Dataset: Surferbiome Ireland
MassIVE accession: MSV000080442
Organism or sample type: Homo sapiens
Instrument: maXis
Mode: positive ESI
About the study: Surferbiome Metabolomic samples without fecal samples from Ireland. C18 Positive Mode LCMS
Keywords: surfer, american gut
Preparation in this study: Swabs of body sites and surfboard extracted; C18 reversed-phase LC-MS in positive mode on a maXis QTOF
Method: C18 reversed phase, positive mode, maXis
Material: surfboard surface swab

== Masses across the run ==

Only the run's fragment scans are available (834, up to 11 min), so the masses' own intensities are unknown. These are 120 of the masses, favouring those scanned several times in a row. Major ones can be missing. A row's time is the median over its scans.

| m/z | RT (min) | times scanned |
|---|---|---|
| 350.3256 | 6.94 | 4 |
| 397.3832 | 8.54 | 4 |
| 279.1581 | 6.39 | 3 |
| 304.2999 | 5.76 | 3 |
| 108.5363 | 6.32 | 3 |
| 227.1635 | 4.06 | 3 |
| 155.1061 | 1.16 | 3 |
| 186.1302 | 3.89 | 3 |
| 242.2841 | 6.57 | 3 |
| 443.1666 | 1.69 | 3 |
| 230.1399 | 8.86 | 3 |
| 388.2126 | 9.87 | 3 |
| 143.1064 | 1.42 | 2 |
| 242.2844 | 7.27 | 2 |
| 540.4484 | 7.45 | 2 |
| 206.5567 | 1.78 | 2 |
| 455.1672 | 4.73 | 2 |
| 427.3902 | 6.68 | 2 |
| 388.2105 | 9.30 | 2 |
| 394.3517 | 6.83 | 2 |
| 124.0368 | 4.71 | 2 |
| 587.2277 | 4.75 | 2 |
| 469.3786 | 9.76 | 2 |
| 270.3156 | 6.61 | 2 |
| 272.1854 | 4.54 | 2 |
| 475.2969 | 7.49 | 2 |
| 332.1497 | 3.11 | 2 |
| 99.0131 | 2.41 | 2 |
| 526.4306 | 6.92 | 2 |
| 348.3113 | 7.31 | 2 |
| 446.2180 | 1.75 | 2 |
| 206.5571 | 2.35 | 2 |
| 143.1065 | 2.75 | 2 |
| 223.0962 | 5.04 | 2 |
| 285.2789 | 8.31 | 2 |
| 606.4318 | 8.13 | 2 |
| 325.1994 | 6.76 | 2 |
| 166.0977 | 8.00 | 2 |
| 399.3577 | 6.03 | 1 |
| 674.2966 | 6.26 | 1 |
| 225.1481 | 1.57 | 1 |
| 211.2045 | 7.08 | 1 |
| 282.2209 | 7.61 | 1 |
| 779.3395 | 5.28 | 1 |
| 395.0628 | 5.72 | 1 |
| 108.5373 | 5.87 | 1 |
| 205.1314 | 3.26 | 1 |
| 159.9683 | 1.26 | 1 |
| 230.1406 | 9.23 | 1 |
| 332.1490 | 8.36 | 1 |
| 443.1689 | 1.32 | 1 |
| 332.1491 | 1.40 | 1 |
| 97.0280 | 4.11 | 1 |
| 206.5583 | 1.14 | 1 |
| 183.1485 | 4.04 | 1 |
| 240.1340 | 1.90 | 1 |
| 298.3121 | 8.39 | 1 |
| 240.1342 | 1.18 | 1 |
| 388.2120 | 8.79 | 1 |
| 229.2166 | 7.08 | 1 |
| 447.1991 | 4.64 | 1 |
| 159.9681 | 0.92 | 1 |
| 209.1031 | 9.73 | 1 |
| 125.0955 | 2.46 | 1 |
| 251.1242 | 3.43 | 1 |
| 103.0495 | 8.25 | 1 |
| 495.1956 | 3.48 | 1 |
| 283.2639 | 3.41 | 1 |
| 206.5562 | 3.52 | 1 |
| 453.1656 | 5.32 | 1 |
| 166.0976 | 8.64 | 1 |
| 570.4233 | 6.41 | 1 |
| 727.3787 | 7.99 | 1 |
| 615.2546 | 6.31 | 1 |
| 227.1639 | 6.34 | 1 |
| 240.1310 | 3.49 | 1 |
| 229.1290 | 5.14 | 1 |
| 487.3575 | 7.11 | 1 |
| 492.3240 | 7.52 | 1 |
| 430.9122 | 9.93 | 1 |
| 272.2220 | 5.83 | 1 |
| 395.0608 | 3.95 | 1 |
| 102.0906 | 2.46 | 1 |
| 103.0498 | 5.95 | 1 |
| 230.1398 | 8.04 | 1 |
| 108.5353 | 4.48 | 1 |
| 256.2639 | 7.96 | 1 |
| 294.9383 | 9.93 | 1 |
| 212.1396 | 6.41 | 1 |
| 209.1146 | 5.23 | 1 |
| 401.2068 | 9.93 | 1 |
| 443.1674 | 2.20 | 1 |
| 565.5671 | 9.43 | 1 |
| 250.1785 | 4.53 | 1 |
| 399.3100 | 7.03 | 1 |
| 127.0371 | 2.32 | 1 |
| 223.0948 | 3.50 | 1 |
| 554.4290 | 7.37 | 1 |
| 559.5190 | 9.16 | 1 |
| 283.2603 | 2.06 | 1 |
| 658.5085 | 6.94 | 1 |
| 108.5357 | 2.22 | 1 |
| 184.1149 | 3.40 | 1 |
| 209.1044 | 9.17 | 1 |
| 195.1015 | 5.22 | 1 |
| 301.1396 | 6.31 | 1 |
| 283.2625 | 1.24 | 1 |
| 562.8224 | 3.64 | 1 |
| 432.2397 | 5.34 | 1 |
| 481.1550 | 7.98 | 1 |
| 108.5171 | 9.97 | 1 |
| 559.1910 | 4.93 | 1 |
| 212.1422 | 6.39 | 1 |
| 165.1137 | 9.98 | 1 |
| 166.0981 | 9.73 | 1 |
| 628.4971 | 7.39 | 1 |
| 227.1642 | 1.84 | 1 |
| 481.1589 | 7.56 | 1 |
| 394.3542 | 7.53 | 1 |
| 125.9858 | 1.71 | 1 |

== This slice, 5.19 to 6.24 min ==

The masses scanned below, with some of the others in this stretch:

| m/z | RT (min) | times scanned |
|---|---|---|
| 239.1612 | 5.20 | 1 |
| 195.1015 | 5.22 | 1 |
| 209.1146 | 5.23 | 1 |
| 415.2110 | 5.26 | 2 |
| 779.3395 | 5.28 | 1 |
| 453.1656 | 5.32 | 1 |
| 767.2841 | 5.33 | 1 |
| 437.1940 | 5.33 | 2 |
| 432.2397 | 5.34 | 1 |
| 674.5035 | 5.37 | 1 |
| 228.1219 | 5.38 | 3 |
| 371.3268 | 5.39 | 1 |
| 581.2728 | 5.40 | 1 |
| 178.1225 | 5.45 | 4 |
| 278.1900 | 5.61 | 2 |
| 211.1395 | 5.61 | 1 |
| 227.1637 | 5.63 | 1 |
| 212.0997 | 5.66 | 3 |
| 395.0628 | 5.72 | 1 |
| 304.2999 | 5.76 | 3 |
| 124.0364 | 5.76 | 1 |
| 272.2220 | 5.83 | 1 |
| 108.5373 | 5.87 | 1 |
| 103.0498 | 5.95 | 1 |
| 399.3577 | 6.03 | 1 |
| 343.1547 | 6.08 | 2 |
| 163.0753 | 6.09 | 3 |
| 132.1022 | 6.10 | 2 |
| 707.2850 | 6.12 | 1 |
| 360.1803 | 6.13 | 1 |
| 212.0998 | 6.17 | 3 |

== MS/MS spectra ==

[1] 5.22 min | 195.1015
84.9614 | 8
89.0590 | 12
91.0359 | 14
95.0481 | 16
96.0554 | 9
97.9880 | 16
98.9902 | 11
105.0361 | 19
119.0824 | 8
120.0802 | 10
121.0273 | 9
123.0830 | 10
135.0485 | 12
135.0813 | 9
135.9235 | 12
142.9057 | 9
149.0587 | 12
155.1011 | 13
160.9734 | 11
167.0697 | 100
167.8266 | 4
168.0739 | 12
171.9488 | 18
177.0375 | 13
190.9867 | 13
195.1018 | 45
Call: Neutral losses: C2H4 to 167.0697, C2H6O to 149.0587. Low-mass fragments fit 135.0813 C9H11O+, 120.0802 C8H10N+, 89.0590 C4H9O2+. Candidate ion formulas, none certain: C11H15O3+ 0.14. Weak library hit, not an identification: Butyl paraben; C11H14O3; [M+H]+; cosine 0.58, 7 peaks.

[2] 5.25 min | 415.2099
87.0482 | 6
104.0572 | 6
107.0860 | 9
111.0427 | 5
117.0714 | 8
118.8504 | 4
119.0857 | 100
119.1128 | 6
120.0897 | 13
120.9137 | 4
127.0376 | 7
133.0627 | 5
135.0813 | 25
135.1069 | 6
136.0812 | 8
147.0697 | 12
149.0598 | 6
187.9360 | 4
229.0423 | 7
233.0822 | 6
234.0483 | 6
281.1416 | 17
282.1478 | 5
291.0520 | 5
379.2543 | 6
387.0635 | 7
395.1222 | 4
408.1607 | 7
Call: Tentatively CC(=O)OC1(C)C(OC(=O)C2(C)OC2C)CCC2(C)CC(=O)C(=C(C)C)CC21 (C22H32O6, [M+Na]+). Class: Prenol lipids.
Chance of each structure for C22H32O6 [M+Na]+: CC(=O)OC1(C)C(OC(=O)C2(C)OC2C)CCC2(C)CC(=O)C(=C(C)C)CC21: 54% | something else: 46%
Fragment ions: 107.0860 C8H11+ | 119.0857 C9H11+ | 127.0376 C4H8NaO3+ | 133.0627 C7H10NaO+ | 135.0813 C9H11O+ | 149.0598 C9H9O2+ | 233.0822 C13H13O4+

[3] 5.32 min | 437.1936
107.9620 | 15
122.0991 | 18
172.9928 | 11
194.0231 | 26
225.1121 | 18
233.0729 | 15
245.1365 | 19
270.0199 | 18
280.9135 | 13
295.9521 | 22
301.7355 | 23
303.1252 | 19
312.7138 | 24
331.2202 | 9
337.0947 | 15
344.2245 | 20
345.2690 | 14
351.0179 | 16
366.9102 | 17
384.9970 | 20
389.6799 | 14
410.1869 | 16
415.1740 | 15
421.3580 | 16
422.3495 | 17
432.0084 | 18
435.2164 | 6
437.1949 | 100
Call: Comes out with scan 2, and together they fit one molecule, C22H32O6, as [M+Na]+ there and [M+2Na-H]+ here. Going by this scan only: Ion formula probably C24H30NaO6+. This scan alone may not settle the call. Much of the strong signal is not assigned to this ion.

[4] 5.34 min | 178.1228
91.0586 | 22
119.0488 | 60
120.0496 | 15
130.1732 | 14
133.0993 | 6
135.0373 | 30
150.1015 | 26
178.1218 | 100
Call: Composition C11H16NO+; not identified further.

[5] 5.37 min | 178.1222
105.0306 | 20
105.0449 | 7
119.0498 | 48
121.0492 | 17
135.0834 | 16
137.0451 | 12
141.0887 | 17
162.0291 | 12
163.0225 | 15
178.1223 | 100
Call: Composition C11H16NO+; not identified further. This scan alone may not settle the call.

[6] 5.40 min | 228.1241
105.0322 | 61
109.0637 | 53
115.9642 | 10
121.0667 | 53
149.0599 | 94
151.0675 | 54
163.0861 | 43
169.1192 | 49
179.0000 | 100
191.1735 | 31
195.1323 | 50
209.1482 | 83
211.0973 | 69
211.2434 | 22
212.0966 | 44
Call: Composition C11H18NO4+; not identified further. This scan alone may not settle the call. Much of the strong signal is not assigned to this ion.

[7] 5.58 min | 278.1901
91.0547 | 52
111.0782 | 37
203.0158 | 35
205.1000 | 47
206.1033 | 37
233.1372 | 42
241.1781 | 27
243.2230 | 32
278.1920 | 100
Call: Ion formula probably C20H24N+.

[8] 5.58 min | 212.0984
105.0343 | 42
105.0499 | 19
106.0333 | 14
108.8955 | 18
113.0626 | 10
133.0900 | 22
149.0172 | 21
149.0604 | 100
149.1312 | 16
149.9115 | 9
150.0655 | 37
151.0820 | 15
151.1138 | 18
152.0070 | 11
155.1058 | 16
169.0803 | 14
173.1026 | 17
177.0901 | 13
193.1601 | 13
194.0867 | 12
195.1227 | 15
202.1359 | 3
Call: Neutral losses: H2O to 194.0867. No formula scored well. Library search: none.

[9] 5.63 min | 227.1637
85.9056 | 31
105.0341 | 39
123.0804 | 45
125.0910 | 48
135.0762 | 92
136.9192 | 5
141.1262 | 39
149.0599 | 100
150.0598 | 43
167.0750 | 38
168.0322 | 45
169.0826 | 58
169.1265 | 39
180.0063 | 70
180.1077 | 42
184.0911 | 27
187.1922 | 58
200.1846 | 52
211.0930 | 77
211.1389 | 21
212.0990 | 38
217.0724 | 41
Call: Ion formula probably C13H23O3+. This spectrum alone may not be enough to confirm it. Much of the strong signal is not assigned to this ion.

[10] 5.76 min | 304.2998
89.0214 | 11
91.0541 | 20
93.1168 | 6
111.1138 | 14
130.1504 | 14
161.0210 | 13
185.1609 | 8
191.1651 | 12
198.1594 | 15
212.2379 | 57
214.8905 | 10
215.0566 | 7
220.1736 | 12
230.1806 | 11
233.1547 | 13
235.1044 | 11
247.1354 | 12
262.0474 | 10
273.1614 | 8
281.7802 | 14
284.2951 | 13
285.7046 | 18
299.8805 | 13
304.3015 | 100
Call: Composition C21H38N+; not identified further.

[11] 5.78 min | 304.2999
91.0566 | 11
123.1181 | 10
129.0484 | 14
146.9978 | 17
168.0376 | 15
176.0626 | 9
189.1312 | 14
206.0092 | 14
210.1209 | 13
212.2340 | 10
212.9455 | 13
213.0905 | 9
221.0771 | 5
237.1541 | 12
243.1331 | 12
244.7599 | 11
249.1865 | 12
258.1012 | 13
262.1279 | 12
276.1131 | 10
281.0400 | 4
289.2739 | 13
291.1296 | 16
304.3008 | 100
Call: Ion formula probably C21H38N+. Much of the strong signal is not assigned to this ion.

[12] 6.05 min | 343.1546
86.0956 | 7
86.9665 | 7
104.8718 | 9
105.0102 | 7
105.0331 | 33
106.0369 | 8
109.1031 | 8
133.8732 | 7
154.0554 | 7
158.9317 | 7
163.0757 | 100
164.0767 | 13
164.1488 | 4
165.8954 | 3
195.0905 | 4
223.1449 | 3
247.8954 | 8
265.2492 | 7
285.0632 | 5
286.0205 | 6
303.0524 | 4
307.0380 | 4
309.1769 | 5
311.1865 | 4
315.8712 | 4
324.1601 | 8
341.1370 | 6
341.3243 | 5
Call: Tentatively Di(propylene glycol) dibenzoate, CC(COCC(C)OC(=O)c1ccccc1)OC(=O)c1ccccc1 (C20H22O5, [M+H]+). Class: Benzene and substituted derivatives.
Chance of each structure for C20H22O5 [M+H]+: Di(propylene glycol) dibenzoate, CC(COCC(C)OC(=O)c1ccccc1)OC(=O)c1ccccc1: 63% | 2-(2-benzoyloxypropoxy)propyl benzoate, CC(COC(=O)c1ccccc1)OCC(C)OC(=O)c1ccccc1: 9% | 3-(3-benzoyloxypropoxy)propyl benzoate, O=C(OCCCOCCCOC(=O)c1ccccc1)c1ccccc1: 7% | something else: 21%
Fragment ions: 105.0331 C7H5O+ | 163.0757 C10H11O2+

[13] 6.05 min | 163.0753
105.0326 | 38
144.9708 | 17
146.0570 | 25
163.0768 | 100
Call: Ion formula probably C10H11O2+. May be an in-source fragment.

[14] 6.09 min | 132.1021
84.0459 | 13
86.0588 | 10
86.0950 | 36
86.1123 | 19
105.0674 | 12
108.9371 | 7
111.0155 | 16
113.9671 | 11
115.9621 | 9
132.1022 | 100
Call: Composition C6H14NO2+; not identified further. This scan alone may not settle the call.

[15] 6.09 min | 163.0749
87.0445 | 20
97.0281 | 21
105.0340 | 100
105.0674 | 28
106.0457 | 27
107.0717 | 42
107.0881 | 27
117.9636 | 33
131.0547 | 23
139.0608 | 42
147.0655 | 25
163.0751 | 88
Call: Ion formula probably C10H11O2+. This scan alone may not settle the call.

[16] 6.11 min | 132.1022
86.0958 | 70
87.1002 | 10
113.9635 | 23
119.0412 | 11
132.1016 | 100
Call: [M+H]+ of C6H13NO2; a weak lead is Leucine, CC(C)CC(N)C(=O)O or something close to it. Class: Carboxylic acids and derivatives.
Fragment ions: 86.0958 C5H12N+ (CH2O2 lost) | 132.1016 C6H14NO2+ (precursor)

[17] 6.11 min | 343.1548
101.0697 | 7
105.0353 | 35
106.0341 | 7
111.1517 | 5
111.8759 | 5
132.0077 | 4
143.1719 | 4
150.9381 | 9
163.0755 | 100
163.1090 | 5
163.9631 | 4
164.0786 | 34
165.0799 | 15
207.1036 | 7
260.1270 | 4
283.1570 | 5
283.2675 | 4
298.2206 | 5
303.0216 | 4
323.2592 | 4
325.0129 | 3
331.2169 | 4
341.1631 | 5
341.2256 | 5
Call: Tentatively Di(propylene glycol) dibenzoate, CC(COCC(C)OC(=O)c1ccccc1)OC(=O)c1ccccc1 (C20H22O5, [M+H]+). This scan alone may not settle the call.
Chance of each structure for C20H22O5 [M+H]+: Di(propylene glycol) dibenzoate, CC(COCC(C)OC(=O)c1ccccc1)OC(=O)c1ccccc1: 59% | 2-(2-benzoyloxypropoxy)propyl benzoate, CC(COC(=O)c1ccccc1)OCC(C)OC(=O)c1ccccc1: 8% | 3-(3-benzoyloxypropoxy)propyl benzoate, O=C(OCCCOCCCOC(=O)c1ccccc1)c1ccccc1: 6% | something else: 27%
Fragment ions: 163.0755 C10H11O2+

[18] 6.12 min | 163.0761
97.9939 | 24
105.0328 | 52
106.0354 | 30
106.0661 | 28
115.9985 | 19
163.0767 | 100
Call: Ion formula probably C10H11O2+. May be an in-source fragment.

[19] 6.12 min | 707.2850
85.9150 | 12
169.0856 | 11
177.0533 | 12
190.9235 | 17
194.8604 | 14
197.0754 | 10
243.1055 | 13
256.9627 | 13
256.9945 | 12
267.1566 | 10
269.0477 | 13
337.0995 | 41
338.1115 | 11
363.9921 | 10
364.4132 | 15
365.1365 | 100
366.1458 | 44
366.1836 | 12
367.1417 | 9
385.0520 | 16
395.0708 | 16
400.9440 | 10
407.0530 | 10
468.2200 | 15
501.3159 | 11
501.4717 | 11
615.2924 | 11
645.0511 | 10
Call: Ion formula probably C40H44NaO10+. This ion alone may not settle the call.
Fragment ions: 169.0856 C9H13O3+ | 177.0533 C8H10NaO3+ | 267.1566 C13H24NaO4+ | 269.0477 C6H14NaO10+ | 338.1115 C18H19NaO5+• | 366.1836 C23H26O4+•

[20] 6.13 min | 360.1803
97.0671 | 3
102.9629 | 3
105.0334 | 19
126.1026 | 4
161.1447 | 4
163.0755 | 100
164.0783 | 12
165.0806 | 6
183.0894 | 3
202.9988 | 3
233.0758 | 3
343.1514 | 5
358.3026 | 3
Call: Ion formula probably C20H26NO5+. This ion alone may not settle the call.
Fragment ions: 105.0334 C7H5O+ | 163.0755 C10H11O2+

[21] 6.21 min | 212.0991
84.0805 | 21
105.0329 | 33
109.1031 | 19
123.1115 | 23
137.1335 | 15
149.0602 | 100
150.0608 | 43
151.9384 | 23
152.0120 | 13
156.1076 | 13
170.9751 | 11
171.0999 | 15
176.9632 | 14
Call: Low-mass fragments fit 137.1335 C10H17+, 84.0805 C5H10N+. Commonly read as 84.0805 (lysine or pipecolate immonium), though other structures fit. No formula scored well. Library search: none.

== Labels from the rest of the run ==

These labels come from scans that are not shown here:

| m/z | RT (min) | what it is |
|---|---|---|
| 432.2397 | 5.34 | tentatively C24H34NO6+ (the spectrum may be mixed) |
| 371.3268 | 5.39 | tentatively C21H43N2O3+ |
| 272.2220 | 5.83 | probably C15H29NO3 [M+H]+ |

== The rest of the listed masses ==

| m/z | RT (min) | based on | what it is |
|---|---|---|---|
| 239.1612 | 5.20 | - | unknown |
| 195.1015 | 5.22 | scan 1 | unknown |
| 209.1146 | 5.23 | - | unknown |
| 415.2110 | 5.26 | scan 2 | tentatively CC(=O)OC1(C)C(OC(=O)C2(C)OC2C)CCC2(C)CC(=O)C(=C(C)C)CC21, C22H32O6 [M+Na]+ |
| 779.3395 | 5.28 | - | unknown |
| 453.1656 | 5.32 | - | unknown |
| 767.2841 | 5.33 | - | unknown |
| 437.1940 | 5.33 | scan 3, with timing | tentatively C24H30NaO6+ (the spectrum may be mixed), though it may just be [M+2Na-H]+ of the molecule that gives 415.2110 (C22H32O6) |
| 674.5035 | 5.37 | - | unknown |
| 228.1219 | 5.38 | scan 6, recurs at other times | probably C11H18NO4+ (the spectrum may be mixed) (perhaps background, or a peak's tail) |
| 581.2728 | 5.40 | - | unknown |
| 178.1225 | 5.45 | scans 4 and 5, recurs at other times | probably C11H16NO+ (perhaps background, or a peak's tail) |
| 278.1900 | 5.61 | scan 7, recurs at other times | tentatively C20H24N+ (perhaps background, or a peak's tail) |
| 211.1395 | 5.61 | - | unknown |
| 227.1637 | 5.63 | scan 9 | tentatively C13H23O3+ (the spectrum may be mixed) |
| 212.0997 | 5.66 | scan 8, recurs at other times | unknown (perhaps background, or a peak's tail) |
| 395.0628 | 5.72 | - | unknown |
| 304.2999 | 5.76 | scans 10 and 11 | probably C21H38N+ |
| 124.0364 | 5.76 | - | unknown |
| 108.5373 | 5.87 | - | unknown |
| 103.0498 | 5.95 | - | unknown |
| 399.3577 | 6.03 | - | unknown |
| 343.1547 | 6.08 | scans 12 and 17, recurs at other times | tentatively Di(propylene glycol) dibenzoate, C20H22O5 [M+H]+, usually a lab contaminant (perhaps background, or a peak's tail) |
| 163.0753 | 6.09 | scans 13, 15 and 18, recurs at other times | tentatively C10H11O2+ (perhaps background, or a peak's tail) |
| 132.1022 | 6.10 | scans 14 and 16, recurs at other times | tentatively Leucine or an isomer, C6H13NO2 [M+H]+ (perhaps background, or a peak's tail) |
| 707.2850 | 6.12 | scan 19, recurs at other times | tentatively C40H44NaO10+ (perhaps background, or a peak's tail) |
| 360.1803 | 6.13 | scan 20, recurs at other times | tentatively C20H26NO5+ (perhaps background, or a peak's tail) |
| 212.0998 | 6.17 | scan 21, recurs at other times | unknown (perhaps background, or a peak's tail) |